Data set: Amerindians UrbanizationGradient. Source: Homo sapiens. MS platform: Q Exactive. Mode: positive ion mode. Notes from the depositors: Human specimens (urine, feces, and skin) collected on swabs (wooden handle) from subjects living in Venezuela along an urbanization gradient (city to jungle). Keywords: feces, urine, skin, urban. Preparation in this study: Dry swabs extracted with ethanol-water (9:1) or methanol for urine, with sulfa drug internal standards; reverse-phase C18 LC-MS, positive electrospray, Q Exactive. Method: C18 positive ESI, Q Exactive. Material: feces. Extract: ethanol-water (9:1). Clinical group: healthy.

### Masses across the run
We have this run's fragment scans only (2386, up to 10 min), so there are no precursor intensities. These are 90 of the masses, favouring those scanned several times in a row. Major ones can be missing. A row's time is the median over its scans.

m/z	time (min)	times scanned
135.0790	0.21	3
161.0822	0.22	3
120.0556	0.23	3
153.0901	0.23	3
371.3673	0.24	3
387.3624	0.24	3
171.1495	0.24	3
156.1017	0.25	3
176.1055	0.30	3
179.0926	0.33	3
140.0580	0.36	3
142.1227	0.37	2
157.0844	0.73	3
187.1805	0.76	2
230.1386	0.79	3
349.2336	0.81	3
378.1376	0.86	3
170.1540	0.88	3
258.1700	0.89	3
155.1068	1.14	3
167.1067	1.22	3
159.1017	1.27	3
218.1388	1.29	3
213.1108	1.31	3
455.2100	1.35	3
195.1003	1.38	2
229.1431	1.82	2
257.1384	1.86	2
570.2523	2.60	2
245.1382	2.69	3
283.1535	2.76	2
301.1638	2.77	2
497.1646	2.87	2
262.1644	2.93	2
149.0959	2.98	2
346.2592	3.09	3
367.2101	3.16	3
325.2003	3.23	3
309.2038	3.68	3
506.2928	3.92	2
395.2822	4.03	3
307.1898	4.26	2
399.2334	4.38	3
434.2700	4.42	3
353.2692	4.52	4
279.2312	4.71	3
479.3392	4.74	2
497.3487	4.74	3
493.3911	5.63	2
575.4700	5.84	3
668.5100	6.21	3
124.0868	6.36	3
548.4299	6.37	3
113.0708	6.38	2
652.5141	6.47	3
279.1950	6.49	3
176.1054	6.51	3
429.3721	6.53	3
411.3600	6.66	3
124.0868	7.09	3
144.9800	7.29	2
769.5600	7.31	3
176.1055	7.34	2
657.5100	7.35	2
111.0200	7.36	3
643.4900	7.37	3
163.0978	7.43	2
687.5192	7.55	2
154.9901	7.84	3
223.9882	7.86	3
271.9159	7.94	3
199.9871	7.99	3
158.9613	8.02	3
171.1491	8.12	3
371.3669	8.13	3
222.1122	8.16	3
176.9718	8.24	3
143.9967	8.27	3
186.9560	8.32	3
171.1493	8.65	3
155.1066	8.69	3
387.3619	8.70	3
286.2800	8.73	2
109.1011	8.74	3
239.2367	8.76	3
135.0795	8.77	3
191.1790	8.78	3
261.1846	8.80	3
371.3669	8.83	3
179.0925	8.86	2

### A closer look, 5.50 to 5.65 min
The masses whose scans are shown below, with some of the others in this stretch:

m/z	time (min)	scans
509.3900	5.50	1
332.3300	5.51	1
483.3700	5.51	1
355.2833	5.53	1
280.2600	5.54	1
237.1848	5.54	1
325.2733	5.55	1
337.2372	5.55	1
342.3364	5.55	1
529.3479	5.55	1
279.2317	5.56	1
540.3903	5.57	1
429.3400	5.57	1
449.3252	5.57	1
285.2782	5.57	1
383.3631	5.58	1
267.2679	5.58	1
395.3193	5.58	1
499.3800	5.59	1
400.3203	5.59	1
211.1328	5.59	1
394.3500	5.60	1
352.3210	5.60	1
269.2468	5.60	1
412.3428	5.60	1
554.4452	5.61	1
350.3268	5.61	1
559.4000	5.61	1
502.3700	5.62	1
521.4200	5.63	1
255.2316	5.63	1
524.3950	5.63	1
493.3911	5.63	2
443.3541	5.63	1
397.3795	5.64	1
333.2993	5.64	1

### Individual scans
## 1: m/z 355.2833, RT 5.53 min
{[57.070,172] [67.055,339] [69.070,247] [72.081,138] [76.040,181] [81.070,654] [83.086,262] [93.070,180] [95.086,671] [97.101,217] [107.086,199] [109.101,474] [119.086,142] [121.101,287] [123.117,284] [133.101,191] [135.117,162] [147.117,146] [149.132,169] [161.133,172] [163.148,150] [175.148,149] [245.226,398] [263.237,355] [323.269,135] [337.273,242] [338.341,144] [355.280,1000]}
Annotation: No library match. Formula: undetermined. Mass differences fit H2O to 337.273. By mass alone: 163.148 C12H19+, 149.132 C11H17+, 123.117 C9H15+, 119.086 C9H11+, 109.101 C8H13+, 107.086 C8H11+, 97.101 C7H13+, 95.086 C7H11+, 93.070 C7H9+, 83.086 C6H11+, 81.070 C6H9+, 76.040 C2H6NO2+, 72.081 C4H10N+, 69.070 C5H9+, 67.055 C5H7+, 57.070 C4H9+.

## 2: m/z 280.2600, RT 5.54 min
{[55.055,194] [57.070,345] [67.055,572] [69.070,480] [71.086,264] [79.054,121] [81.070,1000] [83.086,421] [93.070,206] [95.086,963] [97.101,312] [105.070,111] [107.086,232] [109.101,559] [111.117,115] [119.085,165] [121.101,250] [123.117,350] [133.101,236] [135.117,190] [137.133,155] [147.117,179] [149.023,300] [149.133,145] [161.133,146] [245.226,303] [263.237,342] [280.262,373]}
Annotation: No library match. Formula: undetermined. By mass alone: 79.054 C6H7+, 71.086 C5H11+, 69.070 C5H9+, 67.055 C5H7+, 57.070 C4H9+, 55.055 C4H7+.

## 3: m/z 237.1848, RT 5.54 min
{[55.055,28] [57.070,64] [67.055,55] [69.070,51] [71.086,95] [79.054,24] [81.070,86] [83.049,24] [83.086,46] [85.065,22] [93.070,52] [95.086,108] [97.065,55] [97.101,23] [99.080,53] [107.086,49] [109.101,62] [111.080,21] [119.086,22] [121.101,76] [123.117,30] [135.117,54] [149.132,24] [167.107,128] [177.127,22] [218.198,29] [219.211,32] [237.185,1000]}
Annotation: C15H25O2+; most likely C15H24O2 as [M+H]+. No structure assigned. Confidence 0.80.
Peaks: 237.185 = C15H25O2+ (precursor); 177.127 = C12H17O+ loss of C3H8O; 167.107 = C10H15O2+ loss of C5H10; 149.132 = C11H17+ loss of C4H8O2; 123.117 = C9H15+; 119.086 = C9H11+; 111.080 = C7H11O+; 109.101 = C8H13+; 107.086 = C8H11+; 99.080 = C6H11O+; 97.101 = C7H13+; 97.065 = C6H9O+; 95.086 = C7H11+; 93.070 = C7H9+; 85.065 = C5H9O+; 83.086 = C6H11+; 83.049 = C5H7O+; 81.070 = C6H9+; 79.054 = C6H7+; 71.086 = C5H11+; 69.070 = C5H9+; 67.055 = C5H7+; 57.070 = C4H9+; 55.055 = C4H7+

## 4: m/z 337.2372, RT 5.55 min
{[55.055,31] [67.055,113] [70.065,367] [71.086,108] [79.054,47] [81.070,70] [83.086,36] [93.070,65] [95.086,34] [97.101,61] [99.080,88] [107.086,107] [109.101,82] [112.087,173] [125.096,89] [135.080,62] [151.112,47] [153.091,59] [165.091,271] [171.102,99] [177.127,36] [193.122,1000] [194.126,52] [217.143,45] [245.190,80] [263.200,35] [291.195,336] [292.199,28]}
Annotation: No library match. Formula: undetermined. Mass differences fit C2H6O to 291.195. By mass alone: 109.101 C8H13+, 107.086 C8H11+, 97.101 C7H13+, 93.070 C7H9+, 81.070 C6H9+, 71.086 C5H11+, 70.065 C4H8N+, 67.055 C5H7+.

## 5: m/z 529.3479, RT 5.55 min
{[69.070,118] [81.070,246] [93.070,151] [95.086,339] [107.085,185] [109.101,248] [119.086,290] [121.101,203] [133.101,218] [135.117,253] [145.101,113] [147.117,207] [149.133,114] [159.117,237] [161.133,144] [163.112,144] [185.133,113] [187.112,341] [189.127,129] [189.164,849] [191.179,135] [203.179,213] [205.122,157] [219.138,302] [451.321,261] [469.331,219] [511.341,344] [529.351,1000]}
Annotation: C30H50NaO6+; most likely C30H50O6 as [M+Na]+. No structure assigned. A better scan would help confirm this. Confidence 0.74.
Peaks: 529.351 = C30H50NaO6+ (precursor); 511.341 = C30H48NaO5+ loss of H2O; 219.138 = C14H19O2+; 205.122 = C13H17O2+; 203.179 = C15H23+; 191.179 = C14H23+; 189.164 = C14H21+; 189.127 = C13H17O+; 187.112 = C13H15O+; 185.133 = C14H17+; 163.112 = C11H15O+; 161.133 = C12H17+; 159.117 = C12H15+; 149.133 = C11H17+; 119.086 = C9H11+; 109.101 = C8H13+; 107.085 = C8H11+; 95.086 = C7H11+; 93.070 = C7H9+; 81.070 = C6H9+; 69.070 = C5H9+

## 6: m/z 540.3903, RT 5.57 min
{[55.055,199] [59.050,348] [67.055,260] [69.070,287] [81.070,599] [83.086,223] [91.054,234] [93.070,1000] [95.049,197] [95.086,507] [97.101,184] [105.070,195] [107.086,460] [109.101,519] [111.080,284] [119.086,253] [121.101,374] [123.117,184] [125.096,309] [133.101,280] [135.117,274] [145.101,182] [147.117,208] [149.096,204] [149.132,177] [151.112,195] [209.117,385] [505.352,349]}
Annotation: Tentative composition C30H54NO7+. Confidence 0.56.
Peaks: 505.352 = C30H49O6+ loss of H2O + NH3; 209.117 = C12H17O3+; 151.112 = C10H15O+; 149.132 = C11H17+; 149.096 = C10H13O+; 123.117 = C9H15+; 119.086 = C9H11+; 111.080 = C7H11O+; 109.101 = C8H13+; 107.086 = C8H11+; 105.070 = C8H9+; 97.101 = C7H13+; 95.086 = C7H11+; 95.049 = C6H7O+; 93.070 = C7H9+; 91.054 = C7H7+; 83.086 = C6H11+; 81.070 = C6H9+; 69.070 = C5H9+; 67.055 = C5H7+; 59.050 = C3H7O+; 55.055 = C4H7+

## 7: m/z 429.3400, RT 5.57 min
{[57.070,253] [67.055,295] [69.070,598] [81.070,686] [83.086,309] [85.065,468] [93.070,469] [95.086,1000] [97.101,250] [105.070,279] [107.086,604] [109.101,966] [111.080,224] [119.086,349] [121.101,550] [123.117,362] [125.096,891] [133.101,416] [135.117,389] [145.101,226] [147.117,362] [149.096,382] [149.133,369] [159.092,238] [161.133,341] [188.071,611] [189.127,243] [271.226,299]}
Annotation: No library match. Tentative formulas, best first: C25H49O3S+ 0.26. By mass alone: 161.133 C12H17+, 159.092 C10H11N2+, 149.133 C11H17+, 123.117 C9H15+, 119.086 C9H11+, 109.101 C8H13+, 107.086 C8H11+, 105.070 C8H9+, 97.101 C7H13+, 95.086 C7H11+, 93.070 C7H9+, 83.086 C6H11+, 81.070 C6H9+, 69.070 C5H9+, 67.055 C5H7+, 57.070 C4H9+.

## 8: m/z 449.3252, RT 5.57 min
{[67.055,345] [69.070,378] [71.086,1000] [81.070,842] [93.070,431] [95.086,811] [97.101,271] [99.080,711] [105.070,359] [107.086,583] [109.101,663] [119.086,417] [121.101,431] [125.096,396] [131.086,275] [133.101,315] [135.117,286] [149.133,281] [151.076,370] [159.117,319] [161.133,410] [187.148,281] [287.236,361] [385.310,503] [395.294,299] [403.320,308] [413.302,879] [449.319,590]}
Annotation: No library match. Formula: undetermined. Mass differences fit CH2O2 to 403.320, 3 H2O to 395.294, CH2O2 + H2O to 385.310. By mass alone: 161.133 C12H17+, 159.117 C12H15+, 149.133 C11H17+, 131.086 C10H11+, 119.086 C9H11+, 109.101 C8H13+, 107.086 C8H11+, 105.070 C8H9+, 97.101 C7H13+, 95.086 C7H11+, 93.070 C7H9+, 81.070 C6H9+, 71.086 C5H11+, 69.070 C5H9+, 67.055 C5H7+.

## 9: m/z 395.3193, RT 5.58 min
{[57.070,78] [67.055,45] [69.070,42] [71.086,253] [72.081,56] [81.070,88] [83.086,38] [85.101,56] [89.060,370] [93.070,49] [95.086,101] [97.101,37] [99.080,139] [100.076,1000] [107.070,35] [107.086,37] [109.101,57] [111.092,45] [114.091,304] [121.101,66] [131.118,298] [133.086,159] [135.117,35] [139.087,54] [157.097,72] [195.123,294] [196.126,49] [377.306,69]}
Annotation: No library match. Formula: undetermined. By mass alone: 109.101 C8H13+, 95.086 C7H11+, 89.060 C4H9O2+, 85.101 C6H13+, 81.070 C6H9+, 72.081 C4H10N+, 71.086 C5H11+, 57.070 C4H9+.

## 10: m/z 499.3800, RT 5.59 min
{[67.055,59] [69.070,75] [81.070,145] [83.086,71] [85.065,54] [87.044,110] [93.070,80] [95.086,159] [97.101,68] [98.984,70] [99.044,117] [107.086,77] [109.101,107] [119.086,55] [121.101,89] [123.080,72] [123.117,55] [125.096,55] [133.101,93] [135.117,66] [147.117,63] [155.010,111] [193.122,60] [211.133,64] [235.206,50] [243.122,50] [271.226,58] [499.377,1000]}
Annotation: Tentative composition C32H51O4+. A better scan would help confirm this. Confidence 0.67.
Peaks: 499.377 = C32H51O4+ (precursor); 271.226 = C16H31O3+; 235.206 = C16H27O+; 211.133 = C12H19O3+; 193.122 = C12H17O2+; 123.117 = C9H15+; 119.086 = C9H11+; 109.101 = C8H13+; 107.086 = C8H11+; 99.044 = C5H7O2+; 97.101 = C7H13+; 95.086 = C7H11+; 93.070 = C7H9+; 87.044 = C4H7O2+; 85.065 = C5H9O+; 83.086 = C6H11+; 81.070 = C6H9+; 69.070 = C5H9+; 67.055 = C5H7+

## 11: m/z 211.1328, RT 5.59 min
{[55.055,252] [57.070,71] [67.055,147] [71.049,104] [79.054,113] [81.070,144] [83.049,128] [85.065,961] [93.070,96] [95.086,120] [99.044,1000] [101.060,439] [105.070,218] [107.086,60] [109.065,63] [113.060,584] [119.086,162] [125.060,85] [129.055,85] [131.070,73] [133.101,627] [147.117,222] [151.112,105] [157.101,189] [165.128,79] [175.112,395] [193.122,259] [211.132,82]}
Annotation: Ion formula C12H19O3+; adduct and structure open. Confidence 1.00.
Peaks: 211.132 = C12H19O3+ (precursor); 193.122 = C12H17O2+ loss of H2O; 175.112 = C12H15O+ loss of 2 H2O; 165.128 = C11H17O+ loss of CH2O2; 157.101 = C12H13+ loss of 3 H2O; 151.112 = C10H15O+ loss of C2H4O2; 131.070 = C6H11O3+ loss of C6H8; 129.055 = C6H9O3+ loss of C6H10; 125.060 = C7H9O2+ loss of C5H10O; 119.086 = C9H11+ loss of C3H8O3; 113.060 = C6H9O2+ loss of C6H10O; 109.065 = C7H9O+; 107.086 = C8H11+; 105.070 = C8H9+; 101.060 = C5H9O2+; 99.044 = C5H7O2+; 95.086 = C7H11+; 93.070 = C7H9+; 85.065 = C5H9O+; 83.049 = C5H7O+; 81.070 = C6H9+; 79.054 = C6H7+; 71.049 = C4H7O+; 67.055 = C5H7+; 57.070 = C4H9+; 55.055 = C4H7+

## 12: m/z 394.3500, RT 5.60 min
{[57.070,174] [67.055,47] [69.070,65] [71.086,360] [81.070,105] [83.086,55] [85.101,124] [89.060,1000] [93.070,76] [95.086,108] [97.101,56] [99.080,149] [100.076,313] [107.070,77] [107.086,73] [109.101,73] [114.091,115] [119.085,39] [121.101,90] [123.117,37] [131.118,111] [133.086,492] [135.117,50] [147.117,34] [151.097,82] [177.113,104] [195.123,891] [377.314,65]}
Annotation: Ion formula C21H48NO5+; adduct and structure open. Confidence 0.99.
Peaks: 195.123 = C8H19O5+; 151.097 = C6H15O4+; 109.101 = C8H13+; 107.086 = C8H11+; 107.070 = C4H11O3+; 99.080 = C6H11O+; 97.101 = C7H13+; 95.086 = C7H11+; 93.070 = C7H9+; 85.101 = C6H13+; 83.086 = C6H11+; 81.070 = C6H9+; 71.086 = C5H11+; 69.070 = C5H9+; 67.055 = C5H7+; 57.070 = C4H9+

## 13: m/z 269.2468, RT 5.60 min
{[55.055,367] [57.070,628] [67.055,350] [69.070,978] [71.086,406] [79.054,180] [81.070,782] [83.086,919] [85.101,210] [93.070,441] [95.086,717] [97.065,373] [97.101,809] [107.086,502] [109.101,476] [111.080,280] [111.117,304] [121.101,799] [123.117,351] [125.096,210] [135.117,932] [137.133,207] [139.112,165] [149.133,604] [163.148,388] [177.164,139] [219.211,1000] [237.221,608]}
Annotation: Ion formula C17H33O2+; adduct and structure open. Confidence 1.00.
Chance of each structure for C17H34O3 [M+H-H2O]+: methyl 7-hydroxyhexadecanoate, CCCCCCCCCC(O)CCCCCC(=O)OC 0.07; methyl 10-hydroxyhexadecanoate, CCCCCCC(O)CCCCCCCCC(=O)OC 0.07; methyl 8-hydroxyhexadecanoate, CCCCCCCCC(O)CCCCCCC(=O)OC 0.06; methyl 6-hydroxyhexadecanoate, CCCCCCCCCCC(O)CCCCC(=O)OC 0.05; methyl 9-hydroxyhexadecanoate, CCCCCCCC(O)CCCCCCCC(=O)OC 0.03; other 0.72
Peaks: 237.221 = C16H29O+ loss of CH4O; 219.211 = C16H27+; 139.112 = C9H15O+; 137.133 = C10H17+; 123.117 = C9H15+; 111.117 = C8H15+; 111.080 = C7H11O+; 109.101 = C8H13+; 107.086 = C8H11+; 97.101 = C7H13+; 97.065 = C6H9O+; 95.086 = C7H11+; 93.070 = C7H9+; 85.101 = C6H13+; 83.086 = C6H11+; 81.070 = C6H9+; 79.054 = C6H7+; 71.086 = C5H11+; 69.070 = C5H9+; 67.055 = C5H7+; 57.070 = C4H9+; 55.055 = C4H7+

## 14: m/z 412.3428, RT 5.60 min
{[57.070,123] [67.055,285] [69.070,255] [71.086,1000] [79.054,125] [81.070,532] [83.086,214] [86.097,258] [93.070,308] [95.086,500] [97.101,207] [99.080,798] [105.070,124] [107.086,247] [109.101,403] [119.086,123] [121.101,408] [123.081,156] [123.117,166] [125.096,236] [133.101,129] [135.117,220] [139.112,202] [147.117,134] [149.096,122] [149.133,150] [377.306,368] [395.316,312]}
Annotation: Ion formula C24H46NO4+; adduct and structure open. Confidence 0.99. Likely class: Fatty Acyls.
Peaks: 395.316 = C24H43O4+ loss of NH3; 377.306 = C24H41O3+ loss of H2O + NH3; 149.133 = C11H17+; 149.096 = C10H13O+; 139.112 = C9H15O+; 123.117 = C9H15+; 119.086 = C9H11+; 109.101 = C8H13+; 107.086 = C8H11+; 105.070 = C8H9+; 99.080 = C6H11O+; 97.101 = C7H13+; 95.086 = C7H11+; 93.070 = C7H9+; 83.086 = C6H11+; 81.070 = C6H9+; 79.054 = C6H7+; 71.086 = C5H11+; 69.070 = C5H9+; 67.055 = C5H7+; 57.070 = C4H9+

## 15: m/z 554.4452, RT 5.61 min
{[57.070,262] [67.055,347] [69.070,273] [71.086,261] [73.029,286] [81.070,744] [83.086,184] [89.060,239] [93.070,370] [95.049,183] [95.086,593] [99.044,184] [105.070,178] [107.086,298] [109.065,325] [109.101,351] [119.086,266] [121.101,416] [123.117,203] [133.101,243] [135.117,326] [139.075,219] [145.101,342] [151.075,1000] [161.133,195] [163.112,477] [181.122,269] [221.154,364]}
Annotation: Tentative composition C32H60NO6+. A better scan would help confirm this. Confidence 0.74.
Peaks: 221.154 = C14H21O2+; 181.122 = C11H17O2+; 163.112 = C11H15O+; 161.133 = C12H17+; 151.075 = C9H11O2+; 139.075 = C8H11O2+; 123.117 = C9H15+; 119.086 = C9H11+; 109.101 = C8H13+; 109.065 = C7H9O+; 107.086 = C8H11+; 105.070 = C8H9+; 99.044 = C5H7O2+; 95.086 = C7H11+; 95.049 = C6H7O+; 93.070 = C7H9+; 83.086 = C6H11+; 81.070 = C6H9+; 73.029 = C3H5O2+; 71.086 = C5H11+; 69.070 = C5H9+; 67.055 = C5H7+; 57.070 = C4H9+

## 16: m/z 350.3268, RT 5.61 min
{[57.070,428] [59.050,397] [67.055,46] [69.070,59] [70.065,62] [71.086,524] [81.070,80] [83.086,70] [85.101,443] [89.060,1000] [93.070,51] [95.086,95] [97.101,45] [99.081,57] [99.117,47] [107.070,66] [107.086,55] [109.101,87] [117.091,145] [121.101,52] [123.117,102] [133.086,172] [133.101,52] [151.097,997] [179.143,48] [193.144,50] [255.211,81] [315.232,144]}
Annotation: [M+NH4]+ of C19H40O4; a weak lead is 2-[2-(2-tridecoxyethoxy)ethoxy]ethanol, CCCCCCCCCCCCCOCCOCCOCCO or something close to it. Confidence 0.54.
Peaks: 193.144 = C9H21O4+; 179.143 = C12H19O+; 151.097 = C6H15O4+; 123.117 = C9H15+; 117.091 = C6H13O2+; 109.101 = C8H13+; 107.086 = C8H11+; 107.070 = C4H11O3+; 99.117 = C7H15+; 99.081 = C6H11O+; 97.101 = C7H13+; 95.086 = C7H11+; 93.070 = C7H9+; 85.101 = C6H13+; 83.086 = C6H11+; 81.070 = C6H9+; 71.086 = C5H11+; 69.070 = C5H9+; 67.055 = C5H7+; 59.050 = C3H7O+; 57.070 = C4H9+

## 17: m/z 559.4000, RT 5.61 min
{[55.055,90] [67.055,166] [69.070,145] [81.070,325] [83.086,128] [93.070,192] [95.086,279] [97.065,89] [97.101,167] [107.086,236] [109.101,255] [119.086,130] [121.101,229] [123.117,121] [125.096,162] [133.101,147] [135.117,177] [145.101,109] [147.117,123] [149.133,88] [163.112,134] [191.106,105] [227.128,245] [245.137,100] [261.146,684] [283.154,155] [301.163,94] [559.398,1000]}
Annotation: Tentative composition C32H56NaO6+. Confidence 0.74.
Peaks: 559.398 = C32H56NaO6+ (precursor); 283.154 = C15H23O5+; 261.146 = C14H22NaO3+; 227.128 = C12H19O4+; 191.106 = C12H15O2+; 163.112 = C11H15O+; 149.133 = C11H17+; 123.117 = C9H15+; 119.086 = C9H11+; 109.101 = C8H13+; 107.086 = C8H11+; 97.101 = C7H13+; 97.065 = C6H9O+; 95.086 = C7H11+; 93.070 = C7H9+; 83.086 = C6H11+; 81.070 = C6H9+; 69.070 = C5H9+; 67.055 = C5H7+; 55.055 = C4H7+

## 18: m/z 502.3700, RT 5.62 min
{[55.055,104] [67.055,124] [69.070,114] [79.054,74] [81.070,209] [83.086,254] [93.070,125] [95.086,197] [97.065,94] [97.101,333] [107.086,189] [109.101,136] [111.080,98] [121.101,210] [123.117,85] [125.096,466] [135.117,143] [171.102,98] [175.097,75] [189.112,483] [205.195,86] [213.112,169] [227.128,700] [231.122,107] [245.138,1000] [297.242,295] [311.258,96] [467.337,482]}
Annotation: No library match. Tentative formulas, best first: C27H52NO7+ 0.24. By mass alone: 123.117 C9H15+, 109.101 C8H13+, 107.086 C8H11+, 97.101 C7H13+, 95.086 C7H11+, 93.070 C7H9+, 83.086 C6H11+, 81.070 C6H9+, 79.054 C6H7+, 69.070 C5H9+, 67.055 C5H7+, 55.055 C4H7+.

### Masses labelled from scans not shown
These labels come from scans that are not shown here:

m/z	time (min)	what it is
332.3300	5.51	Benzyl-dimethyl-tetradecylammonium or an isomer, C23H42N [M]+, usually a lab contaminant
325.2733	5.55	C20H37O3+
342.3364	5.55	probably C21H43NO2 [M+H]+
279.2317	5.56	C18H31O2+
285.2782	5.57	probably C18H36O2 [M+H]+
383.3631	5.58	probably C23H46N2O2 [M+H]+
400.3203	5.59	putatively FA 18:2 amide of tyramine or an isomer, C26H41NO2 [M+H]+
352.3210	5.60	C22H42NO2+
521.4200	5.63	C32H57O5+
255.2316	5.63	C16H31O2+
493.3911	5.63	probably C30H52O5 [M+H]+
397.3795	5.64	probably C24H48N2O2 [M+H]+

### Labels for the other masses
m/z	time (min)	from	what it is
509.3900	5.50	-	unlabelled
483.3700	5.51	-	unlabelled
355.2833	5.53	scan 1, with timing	probably [M+Na]+ of the molecule that gives 350.3268 (tentatively 2-[2-(2-tridecoxyethoxy)ethoxy]ethanol or an isomer), usually a lab contaminant
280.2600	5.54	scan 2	unlabelled
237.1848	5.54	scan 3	probably C15H24O2 [M+H]+
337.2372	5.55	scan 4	unlabelled
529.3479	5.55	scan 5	probably C30H50O6 [M+Na]+
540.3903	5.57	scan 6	tentatively C30H54NO7+
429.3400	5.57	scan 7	unlabelled
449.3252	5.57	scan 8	unlabelled
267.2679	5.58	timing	probably [M+H-H2O]+ of the molecule that gives 285.2782 (C18H36O2)
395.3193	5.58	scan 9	unlabelled
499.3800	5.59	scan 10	tentatively C32H51O4+
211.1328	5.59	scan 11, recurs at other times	C12H19O3+ (perhaps background, or a peak's tail)
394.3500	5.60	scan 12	C21H48NO5+
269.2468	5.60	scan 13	C17H33O2+
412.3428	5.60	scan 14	C24H46NO4+
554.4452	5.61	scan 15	tentatively C32H60NO6+
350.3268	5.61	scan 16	tentatively 2-[2-(2-tridecoxyethoxy)ethoxy]ethanol or an isomer, C19H40O4 [M+NH4]+, usually a lab contaminant
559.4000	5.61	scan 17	tentatively C32H56NaO6+
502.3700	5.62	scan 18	unlabelled
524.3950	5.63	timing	probably [M+NH4]+ of the molecule that gives 529.3479 (C30H50O6)
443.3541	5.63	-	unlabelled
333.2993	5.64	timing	probably [M+H]+ of the molecule that gives 350.3268 (tentatively 2-[2-(2-tridecoxyethoxy)ethoxy]ethanol or an isomer), usually a lab contaminant

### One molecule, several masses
- At 5.55 min, 2 masses probably come from one molecule, C30H50O6: 529.3479 [M+Na]+ and 524.3950 [M+NH4]+.
- At 5.57 min, 2 masses probably come from one molecule, C18H36O2: 285.2782 [M+H]+ and 267.2679 [M+H-H2O]+.
- At 5.61 min, 3 masses probably come from one molecule, tentatively 2-[2-(2-tridecoxyethoxy)ethoxy]ethanol or an isomer (C19H40O4), usually a lab contaminant: 350.3268 [M+NH4]+, 333.2993 [M+H]+ and 355.2833 [M+Na]+.